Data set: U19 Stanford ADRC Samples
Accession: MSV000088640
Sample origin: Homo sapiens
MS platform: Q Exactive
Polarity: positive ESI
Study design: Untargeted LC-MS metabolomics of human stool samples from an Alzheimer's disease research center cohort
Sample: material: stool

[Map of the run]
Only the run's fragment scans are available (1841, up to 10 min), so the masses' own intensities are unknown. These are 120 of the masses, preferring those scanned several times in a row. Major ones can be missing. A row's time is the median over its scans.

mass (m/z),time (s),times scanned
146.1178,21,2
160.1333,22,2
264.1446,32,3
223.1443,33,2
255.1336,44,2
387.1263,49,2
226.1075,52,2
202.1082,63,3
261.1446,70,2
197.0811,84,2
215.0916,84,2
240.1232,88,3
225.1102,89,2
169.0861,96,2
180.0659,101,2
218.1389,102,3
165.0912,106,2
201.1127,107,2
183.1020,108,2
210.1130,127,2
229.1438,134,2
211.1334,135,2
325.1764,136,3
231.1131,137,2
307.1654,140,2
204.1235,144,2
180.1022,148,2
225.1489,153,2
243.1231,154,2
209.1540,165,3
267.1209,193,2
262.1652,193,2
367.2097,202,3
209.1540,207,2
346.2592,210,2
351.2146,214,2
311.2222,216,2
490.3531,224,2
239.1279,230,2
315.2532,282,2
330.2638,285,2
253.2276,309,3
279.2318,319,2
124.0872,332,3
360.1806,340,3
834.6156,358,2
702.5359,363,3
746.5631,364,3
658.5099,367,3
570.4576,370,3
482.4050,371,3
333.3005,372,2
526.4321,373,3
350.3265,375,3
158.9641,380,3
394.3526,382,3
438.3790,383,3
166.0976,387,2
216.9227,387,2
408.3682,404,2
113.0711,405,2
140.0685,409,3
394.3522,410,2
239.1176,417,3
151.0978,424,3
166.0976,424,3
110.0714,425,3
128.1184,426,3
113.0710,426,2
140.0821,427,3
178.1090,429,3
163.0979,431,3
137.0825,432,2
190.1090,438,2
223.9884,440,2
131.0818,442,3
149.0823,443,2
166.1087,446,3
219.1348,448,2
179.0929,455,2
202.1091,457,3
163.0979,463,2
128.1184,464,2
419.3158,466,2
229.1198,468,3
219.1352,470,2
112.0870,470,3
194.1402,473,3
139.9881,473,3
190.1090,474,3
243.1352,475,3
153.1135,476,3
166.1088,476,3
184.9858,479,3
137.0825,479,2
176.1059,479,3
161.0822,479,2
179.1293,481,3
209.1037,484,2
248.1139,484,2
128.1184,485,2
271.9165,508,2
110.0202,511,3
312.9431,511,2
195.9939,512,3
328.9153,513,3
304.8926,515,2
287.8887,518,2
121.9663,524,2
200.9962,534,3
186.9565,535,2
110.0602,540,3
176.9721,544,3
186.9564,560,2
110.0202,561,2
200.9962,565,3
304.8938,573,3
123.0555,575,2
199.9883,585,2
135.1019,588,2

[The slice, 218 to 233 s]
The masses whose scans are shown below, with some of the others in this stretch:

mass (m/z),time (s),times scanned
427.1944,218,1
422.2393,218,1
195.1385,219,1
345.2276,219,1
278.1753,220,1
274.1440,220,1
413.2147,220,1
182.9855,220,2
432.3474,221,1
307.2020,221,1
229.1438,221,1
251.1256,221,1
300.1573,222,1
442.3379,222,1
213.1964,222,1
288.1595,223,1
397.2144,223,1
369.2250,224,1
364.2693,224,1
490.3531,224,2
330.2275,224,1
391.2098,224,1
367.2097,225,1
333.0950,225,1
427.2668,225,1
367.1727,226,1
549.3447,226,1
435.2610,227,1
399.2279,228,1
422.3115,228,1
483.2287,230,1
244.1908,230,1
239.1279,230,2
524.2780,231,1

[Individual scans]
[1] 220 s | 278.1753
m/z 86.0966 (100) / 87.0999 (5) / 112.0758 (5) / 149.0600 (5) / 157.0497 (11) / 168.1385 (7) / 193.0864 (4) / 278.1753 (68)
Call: [M+H]+ of C16H23NO3, probably O=C(CCCCc1ccc(O)c(O)c1)N1CCCCC1. (p = 0.80). Likely class: Piperidines.
Peak formulas, by exact mass:
- m/z 86.0966 C5H12N+
- m/z 112.0758 C6H10NO+
- m/z 149.0600 C9H9O2+
- m/z 168.1385 C10H18NO+
- m/z 278.1753 C16H24NO3+ precursor
Candidates for C16H23NO3 [M+H]+, with the chance of each:
- O=C(CCCCc1ccc(O)c(O)c1)N1CCCCC1, p=80%
- other, p=20%

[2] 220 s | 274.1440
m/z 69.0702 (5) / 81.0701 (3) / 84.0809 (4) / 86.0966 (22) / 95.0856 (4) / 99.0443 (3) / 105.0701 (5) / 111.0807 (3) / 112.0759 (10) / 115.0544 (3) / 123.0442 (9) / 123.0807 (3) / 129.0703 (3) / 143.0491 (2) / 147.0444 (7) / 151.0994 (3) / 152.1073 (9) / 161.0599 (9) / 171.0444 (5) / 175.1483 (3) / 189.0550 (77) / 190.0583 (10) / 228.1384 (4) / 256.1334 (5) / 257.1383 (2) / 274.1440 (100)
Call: Tentatively O=C(C=CC=Cc1ccc(O)c(O)c1)N1CCCCC1 (C16H19NO3, [M+H]+). (p = 0.63).
Peak formulas, by exact mass:
- m/z 69.0702 C5H9+
- m/z 84.0809 C5H10N+
- m/z 86.0966 C5H12N+
- m/z 95.0856 C7H11+
- m/z 105.0701 C8H9+
- m/z 112.0759 C6H10NO+
- m/z 123.0442 C7H7O2+
- m/z 129.0703 C10H9+
- m/z 147.0444 C9H7O2+
- m/z 152.1073 C9H14NO+
- m/z 161.0599 C10H9O2+
- m/z 171.0444 C11H7O2+
- m/z 189.0550 C11H9O3+
- m/z 228.1384 C15H18NO+
- m/z 256.1334 C16H18NO2+
- m/z 274.1440 C16H20NO3+ precursor
Candidates for C16H19NO3 [M+H]+, with the chance of each:
- O=C(C=CC=Cc1ccc(O)c(O)c1)N1CCCCC1, p=63%
- other, p=37%

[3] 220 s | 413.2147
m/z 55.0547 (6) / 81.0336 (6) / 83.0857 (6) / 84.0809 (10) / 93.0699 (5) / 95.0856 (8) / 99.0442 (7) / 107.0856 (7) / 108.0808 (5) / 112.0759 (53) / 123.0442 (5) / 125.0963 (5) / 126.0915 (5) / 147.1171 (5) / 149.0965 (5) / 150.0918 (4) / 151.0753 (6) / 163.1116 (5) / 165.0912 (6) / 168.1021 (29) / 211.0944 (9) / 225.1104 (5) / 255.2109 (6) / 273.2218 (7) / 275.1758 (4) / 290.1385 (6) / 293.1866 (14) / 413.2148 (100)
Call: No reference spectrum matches. No confident formula. Low-mass fragments fit 150.0918 C9H12NO+, 149.0965 C10H13O+, 147.1171 C11H15+, 126.0915 C7H12NO+, 125.0963 C8H13O+, 123.0442 C7H7O2+, 112.0759 C6H10NO+, 108.0808 C7H10N+, 107.0856 C8H11+, 99.0442 C5H7O2+, 95.0856 C7H11+, 93.0699 C7H9+, 84.0809 C5H10N+, 83.0857 C6H11+, 81.0336 C5H5O+, 55.0547 C4H7+. Possible markers: 84.0809 (lysine or pipecolate immonium).

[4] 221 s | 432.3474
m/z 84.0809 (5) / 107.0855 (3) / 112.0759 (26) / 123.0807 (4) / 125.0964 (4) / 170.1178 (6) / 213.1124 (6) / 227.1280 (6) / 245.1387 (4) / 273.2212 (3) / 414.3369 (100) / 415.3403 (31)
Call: [M+H]+ of C27H45NO3; a weak lead is CC1CNC2C(C)C3C(CC4C5CCC6CC(O)CCC6(C)C5CCC43C)OC2(O)C1 or something close to it. (p = 0.51). Likely class: Steroids and steroid derivatives.
Peak formulas, by exact mass:
- m/z 84.0809 C5H10N+
- m/z 112.0759 C6H10NO+
- m/z 125.0964 C8H13O+
- m/z 170.1178 C9H16NO2+
- m/z 414.3369 C27H44NO2+
Candidates for C27H45NO3 [M+H]+, with the chance of each:
- CC1CNC2C(C)C3C(CC4C5CCC6CC(O)CCC6(C)C5CCC43C)OC2(O)C1, p=35%
- CC1CNC2(CC1O)OC1CC3C4CCC5CC(O)CCC5(C)C4CCC3(C)C1C2C, p=6%
- Peimine, CC1CCC2N(C1)CC1C3CC4C(CC(O)C5CC(O)CCC54C)C3CCC1C2(C)O, p=3%
- other, p=56%

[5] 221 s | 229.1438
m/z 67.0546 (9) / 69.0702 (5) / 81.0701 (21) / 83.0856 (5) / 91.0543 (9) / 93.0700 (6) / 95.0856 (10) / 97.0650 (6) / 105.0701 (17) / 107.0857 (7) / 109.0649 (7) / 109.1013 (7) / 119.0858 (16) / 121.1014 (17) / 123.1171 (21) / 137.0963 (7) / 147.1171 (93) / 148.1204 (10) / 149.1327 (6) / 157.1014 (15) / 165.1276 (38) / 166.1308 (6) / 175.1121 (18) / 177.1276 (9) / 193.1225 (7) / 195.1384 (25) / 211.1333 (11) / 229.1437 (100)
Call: Level 3: C12H20O4 | [M+H]+ | FA 12:2;O2 or isomer.
Peak formulas, by exact mass:
- m/z 67.0546 C5H7+
- m/z 69.0702 C5H9+
- m/z 81.0701 C6H9+
- m/z 83.0856 C6H11+
- m/z 91.0543 C7H7+
- m/z 93.0700 C7H9+
- m/z 95.0856 C7H11+
- m/z 97.0650 C6H9O+
- m/z 105.0701 C8H9+
- m/z 107.0857 C8H11+
- m/z 109.0649 C7H9O+
- m/z 109.1013 C8H13+
- m/z 119.0858 C9H11+
- m/z 121.1014 C9H13+
- m/z 123.1171 C9H15+
- m/z 147.1171 C11H15+
- m/z 157.1014 C12H13+
- m/z 165.1276 C11H17O+
- m/z 175.1121 C12H15O+
- m/z 193.1225 C12H17O2+
- m/z 229.1437 C12H21O4+ precursor

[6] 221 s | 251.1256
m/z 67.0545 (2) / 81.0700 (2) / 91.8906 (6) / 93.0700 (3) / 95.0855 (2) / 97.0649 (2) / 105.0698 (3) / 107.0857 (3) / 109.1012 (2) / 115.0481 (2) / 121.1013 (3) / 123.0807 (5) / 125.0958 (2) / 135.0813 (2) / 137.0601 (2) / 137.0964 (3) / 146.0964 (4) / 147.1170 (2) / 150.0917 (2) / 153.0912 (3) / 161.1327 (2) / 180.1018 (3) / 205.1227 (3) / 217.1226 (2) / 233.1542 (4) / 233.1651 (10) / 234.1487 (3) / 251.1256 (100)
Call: Comes out with scan 5, and the two masses fit one molecule, C12H20O4, as [M+H]+ there and [M+Na]+ here. So this ion is probably C12H20NaO4+.
Peak formulas, by exact mass:
- m/z 67.0545 C5H7+
- m/z 81.0700 C6H9+
- m/z 93.0700 C7H9+
- m/z 95.0855 C7H11+
- m/z 97.0649 C6H9O+
- m/z 105.0698 C8H9+
- m/z 107.0857 C8H11+
- m/z 109.1012 C8H13+
- m/z 121.1013 C9H13+
- m/z 123.0807 C8H11O+
- m/z 125.0958 C8H13O+
- m/z 135.0813 C9H11O+
- m/z 137.0601 C8H9O2+
- m/z 137.0964 C9H13O+
- m/z 147.1170 C11H15+
- m/z 153.0912 C9H13O2+
- m/z 251.1256 C12H20NaO4+ precursor

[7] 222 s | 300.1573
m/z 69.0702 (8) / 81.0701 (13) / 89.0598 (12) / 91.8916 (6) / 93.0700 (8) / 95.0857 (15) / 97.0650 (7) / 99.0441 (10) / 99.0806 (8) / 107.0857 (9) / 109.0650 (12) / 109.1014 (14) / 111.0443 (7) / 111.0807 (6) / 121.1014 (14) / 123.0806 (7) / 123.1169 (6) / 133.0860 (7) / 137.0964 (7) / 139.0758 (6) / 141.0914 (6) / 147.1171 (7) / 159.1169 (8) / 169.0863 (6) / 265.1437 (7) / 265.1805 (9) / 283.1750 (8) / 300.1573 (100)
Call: Elutes with scan 1, and together they fit one molecule, C16H23NO3, as [M+H]+ there and [M+Na]+ here. The ion is then C16H23NNaO3+.
Peak formulas, by exact mass:
- m/z 69.0702 C5H9+
- m/z 81.0701 C6H9+
- m/z 93.0700 C7H9+
- m/z 95.0857 C7H11+
- m/z 97.0650 C6H9O+
- m/z 99.0441 C5H7O2+
- m/z 99.0806 C6H11O+
- m/z 107.0857 C8H11+
- m/z 109.0650 C7H9O+
- m/z 109.1014 C8H13+
- m/z 111.0443 C6H7O2+
- m/z 111.0807 C7H11O+
- m/z 121.1014 C9H13+
- m/z 123.0806 C8H11O+
- m/z 123.1169 C9H15+
- m/z 137.0964 C9H13O+
- m/z 139.0758 C8H11O2+
- m/z 141.0914 C8H13O2+
- m/z 147.1171 C11H15+
- m/z 159.1169 C12H15+
- m/z 169.0863 C9H13O3+
- m/z 300.1573 C16H23NNaO3+ precursor

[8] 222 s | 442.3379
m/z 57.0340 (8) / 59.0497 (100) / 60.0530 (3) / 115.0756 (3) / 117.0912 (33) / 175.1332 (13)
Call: [M+NH4]+ of C21H44O8, probably PPG (7), CC(O)COC(C)COC(C)COC(C)COC(C)COC(C)COC(C)CO. (p = 0.86).
Peak formulas, by exact mass:
- m/z 57.0340 C3H5O+
- m/z 59.0497 C3H7O+
- m/z 117.0912 C6H13O2+
- m/z 175.1332 C9H19O3+
Candidates for C21H44O8 [M+NH4]+, with the chance of each:
- PPG (7), CC(O)COC(C)COC(C)COC(C)COC(C)COC(C)COC(C)CO, p=86%
- CC(O)COCC(C)OCC(C)OCC(C)OCC(C)OCC(C)OCC(C)O, p=3%
- other, p=11%

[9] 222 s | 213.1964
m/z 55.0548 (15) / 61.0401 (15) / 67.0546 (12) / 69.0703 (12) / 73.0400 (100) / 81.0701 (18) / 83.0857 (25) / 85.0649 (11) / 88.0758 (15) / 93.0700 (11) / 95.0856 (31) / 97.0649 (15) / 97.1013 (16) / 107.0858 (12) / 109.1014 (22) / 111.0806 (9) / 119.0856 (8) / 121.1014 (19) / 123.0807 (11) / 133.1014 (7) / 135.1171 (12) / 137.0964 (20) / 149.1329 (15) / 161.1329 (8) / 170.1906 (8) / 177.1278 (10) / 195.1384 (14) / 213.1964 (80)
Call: Likely formula C12H24N2O ([M+H]+, ion C12H25N2O+). (p = 0.76).
Peak formulas, by exact mass:
- m/z 55.0548 C4H7+
- m/z 67.0546 C5H7+
- m/z 69.0703 C5H9+
- m/z 73.0400 C2H5N2O+
- m/z 81.0701 C6H9+
- m/z 83.0857 C6H11+
- m/z 85.0649 C5H9O+
- m/z 88.0758 C4H10NO+
- m/z 93.0700 C7H9+
- m/z 95.0856 C7H11+
- m/z 97.0649 C6H9O+
- m/z 97.1013 C7H13+
- m/z 107.0858 C8H11+
- m/z 109.1014 C8H13+
- m/z 111.0806 C7H11O+
- m/z 121.1014 C9H13+
- m/z 135.1171 C10H15+
- m/z 149.1329 C11H17+
- m/z 170.1906 C11H24N+
- m/z 213.1964 C12H25N2O+ precursor
Candidates for C12H24N2O [M+H]+, with the chance of each:
- C=CCCCCCCCCCNC(N)=O (in silico), p=20%
- other, p=80%

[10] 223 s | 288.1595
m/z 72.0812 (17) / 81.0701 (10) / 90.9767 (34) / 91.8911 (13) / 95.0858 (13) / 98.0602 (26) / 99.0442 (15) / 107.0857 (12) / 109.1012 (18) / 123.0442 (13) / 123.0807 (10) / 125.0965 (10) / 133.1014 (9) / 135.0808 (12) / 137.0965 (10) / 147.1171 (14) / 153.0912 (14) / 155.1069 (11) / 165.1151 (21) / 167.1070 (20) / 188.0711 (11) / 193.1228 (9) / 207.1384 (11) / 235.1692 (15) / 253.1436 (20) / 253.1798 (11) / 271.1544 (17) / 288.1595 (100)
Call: Ion formula probably C17H22NO3+. (p = 0.83).
Peak formulas, by exact mass:
- m/z 72.0812 C4H10N+
- m/z 81.0701 C6H9+
- m/z 95.0858 C7H11+
- m/z 98.0602 C5H8NO+
- m/z 99.0442 C5H7O2+
- m/z 107.0857 C8H11+
- m/z 109.1012 C8H13+
- m/z 123.0442 C7H7O2+
- m/z 123.0807 C8H11O+
- m/z 125.0965 C8H13O+
- m/z 133.1014 C10H13+
- m/z 135.0808 C9H11O+
- m/z 137.0965 C9H13O+
- m/z 147.1171 C11H15+
- m/z 153.0912 C9H13O2+
- m/z 155.1069 C9H15O2+
- m/z 165.1151 C10H15NO+•
- m/z 167.1070 C10H15O2+
- m/z 188.0711 C11H10NO2+
- m/z 193.1228 C12H17O2+
- m/z 207.1384 C13H19O2+
- m/z 288.1595 C17H22NO3+ precursor

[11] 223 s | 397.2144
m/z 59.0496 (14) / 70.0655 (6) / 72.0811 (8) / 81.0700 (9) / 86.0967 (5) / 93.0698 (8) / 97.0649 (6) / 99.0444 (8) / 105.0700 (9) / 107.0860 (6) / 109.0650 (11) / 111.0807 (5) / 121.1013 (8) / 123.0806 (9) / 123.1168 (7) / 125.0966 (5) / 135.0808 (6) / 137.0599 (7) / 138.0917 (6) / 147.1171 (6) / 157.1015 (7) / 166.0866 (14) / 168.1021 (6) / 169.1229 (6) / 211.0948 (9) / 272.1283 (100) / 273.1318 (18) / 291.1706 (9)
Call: Ion formula probably C23H29N2O4+. A better scan would help confirm this. (p = 0.69).
Peak formulas, by exact mass:
- m/z 59.0496 C3H7O+
- m/z 70.0655 C4H8N+
- m/z 72.0811 C4H10N+
- m/z 81.0700 C6H9+
- m/z 86.0967 C5H12N+
- m/z 93.0698 C7H9+
- m/z 97.0649 C6H9O+
- m/z 99.0444 C5H7O2+
- m/z 105.0700 C8H9+
- m/z 107.0860 C8H11+
- m/z 109.0650 C7H9O+
- m/z 111.0807 C7H11O+
- m/z 121.1013 C9H13+
- m/z 123.0806 C8H11O+
- m/z 123.1168 C9H15+
- m/z 125.0966 C8H13O+
- m/z 135.0808 C9H11O+
- m/z 137.0599 C8H9O2+
- m/z 138.0917 C8H12NO+
- m/z 147.1171 C11H15+
- m/z 157.1015 C12H13+
- m/z 166.0866 C9H12NO2+
- m/z 168.1021 C9H14NO2+
- m/z 169.1229 C10H17O2+
- m/z 272.1283 C16H18NO3+
- m/z 291.1706 C16H23N2O3+

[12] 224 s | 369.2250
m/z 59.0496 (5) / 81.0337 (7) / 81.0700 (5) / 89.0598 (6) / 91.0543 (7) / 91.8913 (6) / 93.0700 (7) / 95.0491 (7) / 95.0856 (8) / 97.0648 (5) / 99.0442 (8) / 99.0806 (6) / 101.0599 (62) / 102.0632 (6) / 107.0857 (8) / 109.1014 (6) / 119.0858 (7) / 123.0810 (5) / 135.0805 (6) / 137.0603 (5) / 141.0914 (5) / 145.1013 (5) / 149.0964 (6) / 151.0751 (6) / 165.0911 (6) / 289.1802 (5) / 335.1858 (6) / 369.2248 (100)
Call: A weak lead: FA 18:1;O4, C18H34O6, [M+Na]+. Another ion of the same compound would help confirm this. (p = 0.76).
Peak formulas, by exact mass:
- m/z 59.0496 C3H7O+
- m/z 81.0337 C5H5O+
- m/z 81.0700 C6H9+
- m/z 89.0598 C4H9O2+
- m/z 91.0543 C7H7+
- m/z 93.0700 C7H9+
- m/z 95.0491 C6H7O+
- m/z 95.0856 C7H11+
- m/z 97.0648 C6H9O+
- m/z 99.0442 C5H7O2+
- m/z 99.0806 C6H11O+
- m/z 101.0599 C5H9O2+
- m/z 107.0857 C8H11+
- m/z 109.1014 C8H13+
- m/z 119.0858 C9H11+
- m/z 123.0810 C8H11O+
- m/z 135.0805 C9H11O+
- m/z 137.0603 C8H9O2+
- m/z 141.0914 C8H13O2+
- m/z 145.1013 C11H13+
- m/z 149.0964 C10H13O+
- m/z 151.0751 C9H11O2+
- m/z 165.0911 C10H13O2+
- m/z 369.2248 C18H34NaO6+ precursor

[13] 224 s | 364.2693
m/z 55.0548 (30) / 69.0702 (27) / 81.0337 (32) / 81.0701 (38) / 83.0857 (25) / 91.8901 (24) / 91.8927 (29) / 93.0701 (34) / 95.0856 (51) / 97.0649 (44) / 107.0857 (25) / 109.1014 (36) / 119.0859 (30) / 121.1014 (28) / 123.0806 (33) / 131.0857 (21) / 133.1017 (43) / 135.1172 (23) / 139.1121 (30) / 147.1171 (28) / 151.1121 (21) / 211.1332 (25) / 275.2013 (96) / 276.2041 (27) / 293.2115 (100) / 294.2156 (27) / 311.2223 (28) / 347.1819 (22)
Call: Comes out with scan 12, and the two masses fit one molecule, C18H34O6, as [M+Na]+ there and [M+NH4]+ here. That would make the ion C18H38NO6+.
Peak formulas, by exact mass:
- m/z 55.0548 C4H7+
- m/z 69.0702 C5H9+
- m/z 81.0337 C5H5O+
- m/z 81.0701 C6H9+
- m/z 83.0857 C6H11+
- m/z 93.0701 C7H9+
- m/z 95.0856 C7H11+
- m/z 97.0649 C6H9O+
- m/z 107.0857 C8H11+
- m/z 109.1014 C8H13+
- m/z 119.0859 C9H11+
- m/z 121.1014 C9H13+
- m/z 123.0806 C8H11O+
- m/z 131.0857 C10H11+
- m/z 133.1017 C10H13+
- m/z 135.1172 C10H15+
- m/z 139.1121 C9H15O+
- m/z 147.1171 C11H15+
- m/z 151.1121 C10H15O+
- m/z 275.2013 C18H27O2+
- m/z 293.2115 C18H29O3+
- m/z 311.2223 C18H31O4+
Candidates for C18H34O6 [M+NH4]+, with the chance of each:
- Phloionic acid, O=C(O)CCCCCCCC(O)C(O)CCCCCCCC(=O)O, p=38%
- CCCCCC(O)C(O)C1OC1C(O)CCCCCCCC(=O)O, p=3%
- other, p=59%

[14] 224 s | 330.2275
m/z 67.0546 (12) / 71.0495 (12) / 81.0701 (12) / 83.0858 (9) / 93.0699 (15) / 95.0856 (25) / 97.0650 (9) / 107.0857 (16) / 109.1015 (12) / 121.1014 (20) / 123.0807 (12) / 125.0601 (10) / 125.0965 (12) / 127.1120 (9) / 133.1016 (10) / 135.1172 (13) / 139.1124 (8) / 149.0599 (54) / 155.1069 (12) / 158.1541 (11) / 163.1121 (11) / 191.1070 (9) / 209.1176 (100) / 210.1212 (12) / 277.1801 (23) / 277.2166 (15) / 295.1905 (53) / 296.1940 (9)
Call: Likely formula C17H28O5 ([M+NH4]+, ion C17H32NO5+). (p = 0.77).
Peak formulas, by exact mass:
- m/z 67.0546 C5H7+
- m/z 71.0495 C4H7O+
- m/z 81.0701 C6H9+
- m/z 83.0858 C6H11+
- m/z 93.0699 C7H9+
- m/z 95.0856 C7H11+
- m/z 97.0650 C6H9O+
- m/z 107.0857 C8H11+
- m/z 109.1015 C8H13+
- m/z 121.1014 C9H13+
- m/z 123.0807 C8H11O+
- m/z 125.0601 C7H9O2+
- m/z 125.0965 C8H13O+
- m/z 127.1120 C8H15O+
- m/z 133.1016 C10H13+
- m/z 135.1172 C10H15+
- m/z 139.1124 C9H15O+
- m/z 149.0599 C9H9O2+
- m/z 155.1069 C9H15O2+
- m/z 158.1541 C9H20NO+
- m/z 163.1121 C11H15O+
- m/z 277.1801 C17H25O3+
- m/z 295.1905 C17H27O4+

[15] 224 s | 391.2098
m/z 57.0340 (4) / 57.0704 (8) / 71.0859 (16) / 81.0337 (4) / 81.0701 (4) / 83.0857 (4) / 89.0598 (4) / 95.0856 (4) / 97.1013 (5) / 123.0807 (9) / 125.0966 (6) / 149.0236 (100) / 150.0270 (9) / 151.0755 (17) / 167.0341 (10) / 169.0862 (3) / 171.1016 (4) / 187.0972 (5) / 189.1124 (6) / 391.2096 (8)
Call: Ion formula probably C20H32NaO6+. (p = 0.67).
Peak formulas, by exact mass:
- m/z 57.0704 C4H9+
- m/z 71.0859 C5H11+
- m/z 81.0337 C5H5O+
- m/z 81.0701 C6H9+
- m/z 89.0598 C4H9O2+
- m/z 97.1013 C7H13+
- m/z 123.0807 C8H11O+
- m/z 125.0966 C8H13O+
- m/z 149.0236 C8H5O3+
- m/z 151.0755 C9H11O2+
- m/z 167.0341 C8H7O4+
- m/z 187.0972 C9H15O4+
- m/z 189.1124 C9H17O4+
- m/z 391.2096 C20H32NaO6+ precursor

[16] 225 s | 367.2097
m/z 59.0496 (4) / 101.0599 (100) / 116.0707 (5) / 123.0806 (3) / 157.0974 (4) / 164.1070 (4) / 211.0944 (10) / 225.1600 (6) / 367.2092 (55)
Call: Ion formula probably C18H32NaO6+. (p = 0.73).
Peak formulas, by exact mass:
- m/z 59.0496 C3H7O+
- m/z 101.0599 C5H9O2+
- m/z 211.0944 C9H16NaO4+
- m/z 367.2092 C18H32NaO6+ precursor

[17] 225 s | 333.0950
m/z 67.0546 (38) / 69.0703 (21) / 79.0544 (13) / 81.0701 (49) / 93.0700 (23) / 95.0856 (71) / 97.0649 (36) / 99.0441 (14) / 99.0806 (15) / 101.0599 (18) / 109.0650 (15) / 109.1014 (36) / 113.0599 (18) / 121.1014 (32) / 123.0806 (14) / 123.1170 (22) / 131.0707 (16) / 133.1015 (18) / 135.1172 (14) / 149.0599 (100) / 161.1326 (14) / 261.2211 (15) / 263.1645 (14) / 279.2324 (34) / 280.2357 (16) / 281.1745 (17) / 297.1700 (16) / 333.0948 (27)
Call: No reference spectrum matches. Tentative formulas, best first: C10H22O10P+, score 0.45. Low-mass fragments fit 135.1172 C10H15+, 133.1015 C10H13+, 131.0707 C6H11O3+, 123.1170 C9H15+, 123.0806 C8H11O+, 121.1014 C9H13+, 113.0599 C6H9O2+, 109.1014 C8H13+, 109.0650 C7H9O+, 101.0599 C5H9O2+, 99.0806 C6H11O+, 99.0441 C5H7O2+, 97.0649 C6H9O+, 95.0856 C7H11+, 93.0700 C7H9+, 81.0701 C6H9+, 79.0544 C6H7+, 69.0703 C5H9+, 67.0546 C5H7+.

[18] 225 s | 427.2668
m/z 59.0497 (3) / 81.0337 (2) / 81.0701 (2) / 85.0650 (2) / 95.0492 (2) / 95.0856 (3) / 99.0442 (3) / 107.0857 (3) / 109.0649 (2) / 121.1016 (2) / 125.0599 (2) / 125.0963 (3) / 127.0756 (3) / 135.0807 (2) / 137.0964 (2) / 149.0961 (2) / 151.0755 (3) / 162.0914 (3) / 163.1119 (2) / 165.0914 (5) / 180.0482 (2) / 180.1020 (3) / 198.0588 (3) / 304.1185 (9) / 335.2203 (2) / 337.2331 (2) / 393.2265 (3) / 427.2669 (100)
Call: Ion formula C21H40NaO7+; adduct and structure open. (p = 0.93). Likely class: Fatty Acyls. Another ion of the same compound would help confirm this.
Peak formulas, by exact mass:
- m/z 59.0497 C3H7O+
- m/z 81.0337 C5H5O+
- m/z 81.0701 C6H9+
- m/z 85.0650 C5H9O+
- m/z 95.0492 C6H7O+
- m/z 95.0856 C7H11+
- m/z 99.0442 C5H7O2+
- m/z 107.0857 C8H11+
- m/z 109.0649 C7H9O+
- m/z 121.1016 C9H13+
- m/z 125.0599 C7H9O2+
- m/z 125.0963 C8H13O+
- m/z 127.0756 C7H11O2+
- m/z 135.0807 C9H11O+
- m/z 137.0964 C9H13O+
- m/z 149.0961 C10H13O+
- m/z 151.0755 C9H11O2+
- m/z 163.1119 C11H15O+
- m/z 165.0914 C10H13O2+
- m/z 335.2203 C18H32NaO4+
- m/z 427.2669 C21H40NaO7+ precursor

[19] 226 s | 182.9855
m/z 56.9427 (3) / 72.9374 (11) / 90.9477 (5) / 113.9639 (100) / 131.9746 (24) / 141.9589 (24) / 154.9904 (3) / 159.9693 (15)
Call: Likely inorganic or metal-containing ion. (p = 0.80)

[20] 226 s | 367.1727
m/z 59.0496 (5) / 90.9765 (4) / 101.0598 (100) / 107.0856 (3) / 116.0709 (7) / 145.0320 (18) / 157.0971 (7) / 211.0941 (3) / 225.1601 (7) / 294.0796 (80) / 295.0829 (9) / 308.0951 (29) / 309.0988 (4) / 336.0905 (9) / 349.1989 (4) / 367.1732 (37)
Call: Ion formula C17H28NaO7+; adduct and structure open. Another ion of the same compound would help confirm this.

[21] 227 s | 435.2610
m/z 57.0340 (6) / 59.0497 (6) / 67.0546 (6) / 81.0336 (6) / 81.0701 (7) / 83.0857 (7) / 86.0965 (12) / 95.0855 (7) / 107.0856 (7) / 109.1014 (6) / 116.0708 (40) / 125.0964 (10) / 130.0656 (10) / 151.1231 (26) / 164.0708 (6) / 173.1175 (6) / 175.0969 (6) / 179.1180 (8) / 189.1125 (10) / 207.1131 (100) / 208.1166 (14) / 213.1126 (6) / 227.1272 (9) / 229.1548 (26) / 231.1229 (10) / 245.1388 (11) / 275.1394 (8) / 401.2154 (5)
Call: Ion formula probably C22H35N4O5+. (p = 0.50).
Peak formulas, by exact mass:
- m/z 57.0340 C3H5O+
- m/z 59.0497 C3H7O+
- m/z 67.0546 C5H7+
- m/z 81.0336 C5H5O+
- m/z 81.0701 C6H9+
- m/z 83.0857 C6H11+
- m/z 86.0965 C5H12N+
- m/z 95.0855 C7H11+
- m/z 107.0856 C8H11+
- m/z 109.1014 C8H13+
- m/z 116.0708 C5H10NO2+
- m/z 125.0964 C8H13O+
- m/z 130.0656 C9H8N+
- m/z 151.1231 C9H15N2+
- m/z 164.0708 C9H10NO2+
- m/z 173.1175 C9H17O3+
- m/z 175.0969 C8H15O4+
- m/z 179.1180 C10H15N2O+
- m/z 189.1125 C9H17O4+
- m/z 207.1131 C11H15N2O2+
- m/z 213.1126 C11H17O4+
- m/z 227.1272 C12H19O4+
- m/z 229.1548 C11H21N2O3+
- m/z 231.1229 C11H19O5+
- m/z 245.1388 C12H21O5+
- m/z 275.1394 C15H19N2O3+

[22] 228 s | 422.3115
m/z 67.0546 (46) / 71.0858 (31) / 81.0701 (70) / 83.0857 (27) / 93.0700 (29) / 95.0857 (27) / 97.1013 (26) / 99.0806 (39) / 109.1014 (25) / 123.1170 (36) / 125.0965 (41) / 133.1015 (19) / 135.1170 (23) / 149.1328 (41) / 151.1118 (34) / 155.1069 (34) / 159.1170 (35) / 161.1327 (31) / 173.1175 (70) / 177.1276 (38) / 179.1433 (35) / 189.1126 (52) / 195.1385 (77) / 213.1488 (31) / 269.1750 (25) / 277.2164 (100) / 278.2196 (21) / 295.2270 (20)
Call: Likely the lipid MG 18:1;O3 (C21H40O7, [M+NH4]+). (p = 0.84).
Peak formulas, by exact mass:
- m/z 67.0546 C5H7+
- m/z 71.0858 C5H11+
- m/z 81.0701 C6H9+
- m/z 83.0857 C6H11+
- m/z 93.0700 C7H9+
- m/z 95.0857 C7H11+
- m/z 97.1013 C7H13+
- m/z 99.0806 C6H11O+
- m/z 109.1014 C8H13+
- m/z 123.1170 C9H15+
- m/z 125.0965 C8H13O+
- m/z 133.1015 C10H13+
- m/z 135.1170 C10H15+
- m/z 149.1328 C11H17+
- m/z 151.1118 C10H15O+
- m/z 155.1069 C9H15O2+
- m/z 159.1170 C12H15+
- m/z 161.1327 C12H17+
- m/z 173.1175 C9H17O3+
- m/z 177.1276 C12H17O+
- m/z 179.1433 C12H19O+
- m/z 189.1126 C9H17O4+
- m/z 195.1385 C12H19O2+
- m/z 213.1488 C12H21O3+
- m/z 277.2164 C18H29O2+
- m/z 295.2270 C18H31O3+

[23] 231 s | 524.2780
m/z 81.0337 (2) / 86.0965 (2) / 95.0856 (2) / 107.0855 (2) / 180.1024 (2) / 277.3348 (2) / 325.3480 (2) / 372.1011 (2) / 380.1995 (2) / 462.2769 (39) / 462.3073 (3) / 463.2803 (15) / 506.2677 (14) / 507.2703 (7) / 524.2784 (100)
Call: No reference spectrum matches. Tentative formulas, best first: C22H48NNaO7PS+, score 0.16. Precursor loses H2O to 506.2677. Low-mass fragments fit 107.0855 C8H11+, 81.0337 C5H5O+.

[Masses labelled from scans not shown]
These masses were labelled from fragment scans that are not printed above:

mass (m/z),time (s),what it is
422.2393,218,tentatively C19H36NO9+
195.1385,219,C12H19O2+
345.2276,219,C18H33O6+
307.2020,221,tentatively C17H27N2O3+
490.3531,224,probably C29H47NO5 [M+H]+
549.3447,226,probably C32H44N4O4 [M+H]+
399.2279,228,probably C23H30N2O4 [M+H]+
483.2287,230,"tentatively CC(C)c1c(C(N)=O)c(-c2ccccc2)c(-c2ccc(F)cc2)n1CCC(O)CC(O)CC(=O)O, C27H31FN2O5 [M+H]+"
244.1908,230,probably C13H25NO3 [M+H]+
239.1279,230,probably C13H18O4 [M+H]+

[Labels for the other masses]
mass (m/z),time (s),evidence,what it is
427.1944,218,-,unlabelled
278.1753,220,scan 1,"likely O=C(CCCCc1ccc(O)c(O)c1)N1CCCCC1, C16H23NO3 [M+H]+"
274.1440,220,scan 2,"tentatively O=C(C=CC=Cc1ccc(O)c(O)c1)N1CCCCC1, C16H19NO3 [M+H]+"
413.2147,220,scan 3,unlabelled
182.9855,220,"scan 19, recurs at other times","probably an inorganic or metal-containing ion (perhaps background, or a peak's tail)"
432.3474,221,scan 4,"tentatively CC1CNC2C(C)C3C(CC4C5CCC6CC(O)CCC6(C)C5CCC43C)OC2(O)C1 or an isomer, C27H45NO3 [M+H]+"
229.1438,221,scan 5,"tentatively FA 12:2;O2 or an isomer, C12H20O4 [M+H]+"
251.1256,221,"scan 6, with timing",probably [M+Na]+ of the molecule that gives 229.1438 (tentatively FA 12:2;O2 or an isomer)
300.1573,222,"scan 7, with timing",probably [M+Na]+ of the molecule that gives 278.1753 (likely O=C(CCCCc1ccc(O)c(O)c1)N1CCCCC1)
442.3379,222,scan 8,"likely PPG (7), C21H44O8 [M+NH4]+, usually a lab contaminant"
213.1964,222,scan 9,probably C12H24N2O [M+H]+
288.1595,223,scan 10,tentatively C17H22NO3+
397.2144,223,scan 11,tentatively C23H29N2O4+
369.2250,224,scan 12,"tentatively FA 18:1;O4, C18H34O6 [M+Na]+"
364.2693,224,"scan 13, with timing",probably [M+NH4]+ of the molecule that gives 369.2250 (tentatively FA 18:1;O4)
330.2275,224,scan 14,probably C17H28O5 [M+NH4]+
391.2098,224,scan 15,tentatively C20H32NaO6+
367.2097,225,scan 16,tentatively C18H32NaO6+
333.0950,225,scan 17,unlabelled
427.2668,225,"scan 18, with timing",probably [M+Na]+ of the molecule that gives 422.3115 (likely MG 18:1;O3)
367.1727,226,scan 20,probably C17H28NaO7+
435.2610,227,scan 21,tentatively C22H35N4O5+
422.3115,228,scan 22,"likely MG 18:1;O3, C21H40O7 [M+NH4]+"
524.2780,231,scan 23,unlabelled

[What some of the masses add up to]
- At 220 s, 2 masses probably come from one molecule, likely O=C(CCCCc1ccc(O)c(O)c1)N1CCCCC1 (C16H23NO3): 278.1753 [M+H]+ and 300.1573 [M+Na]+.
- At 221 s, 2 masses probably come from one molecule, tentatively FA 12:2;O2 or an isomer (C12H20O4): 229.1438 [M+H]+ and 251.1256 [M+Na]+.
- At 224 s, 2 masses probably come from one molecule, tentatively FA 18:1;O4 (C18H34O6): 369.2250 [M+Na]+ and 364.2693 [M+NH4]+.
- At 228 s, 2 masses probably come from one molecule, likely MG 18:1;O3 (C21H40O7): 422.3115 [M+NH4]+ and 427.2668 [M+Na]+.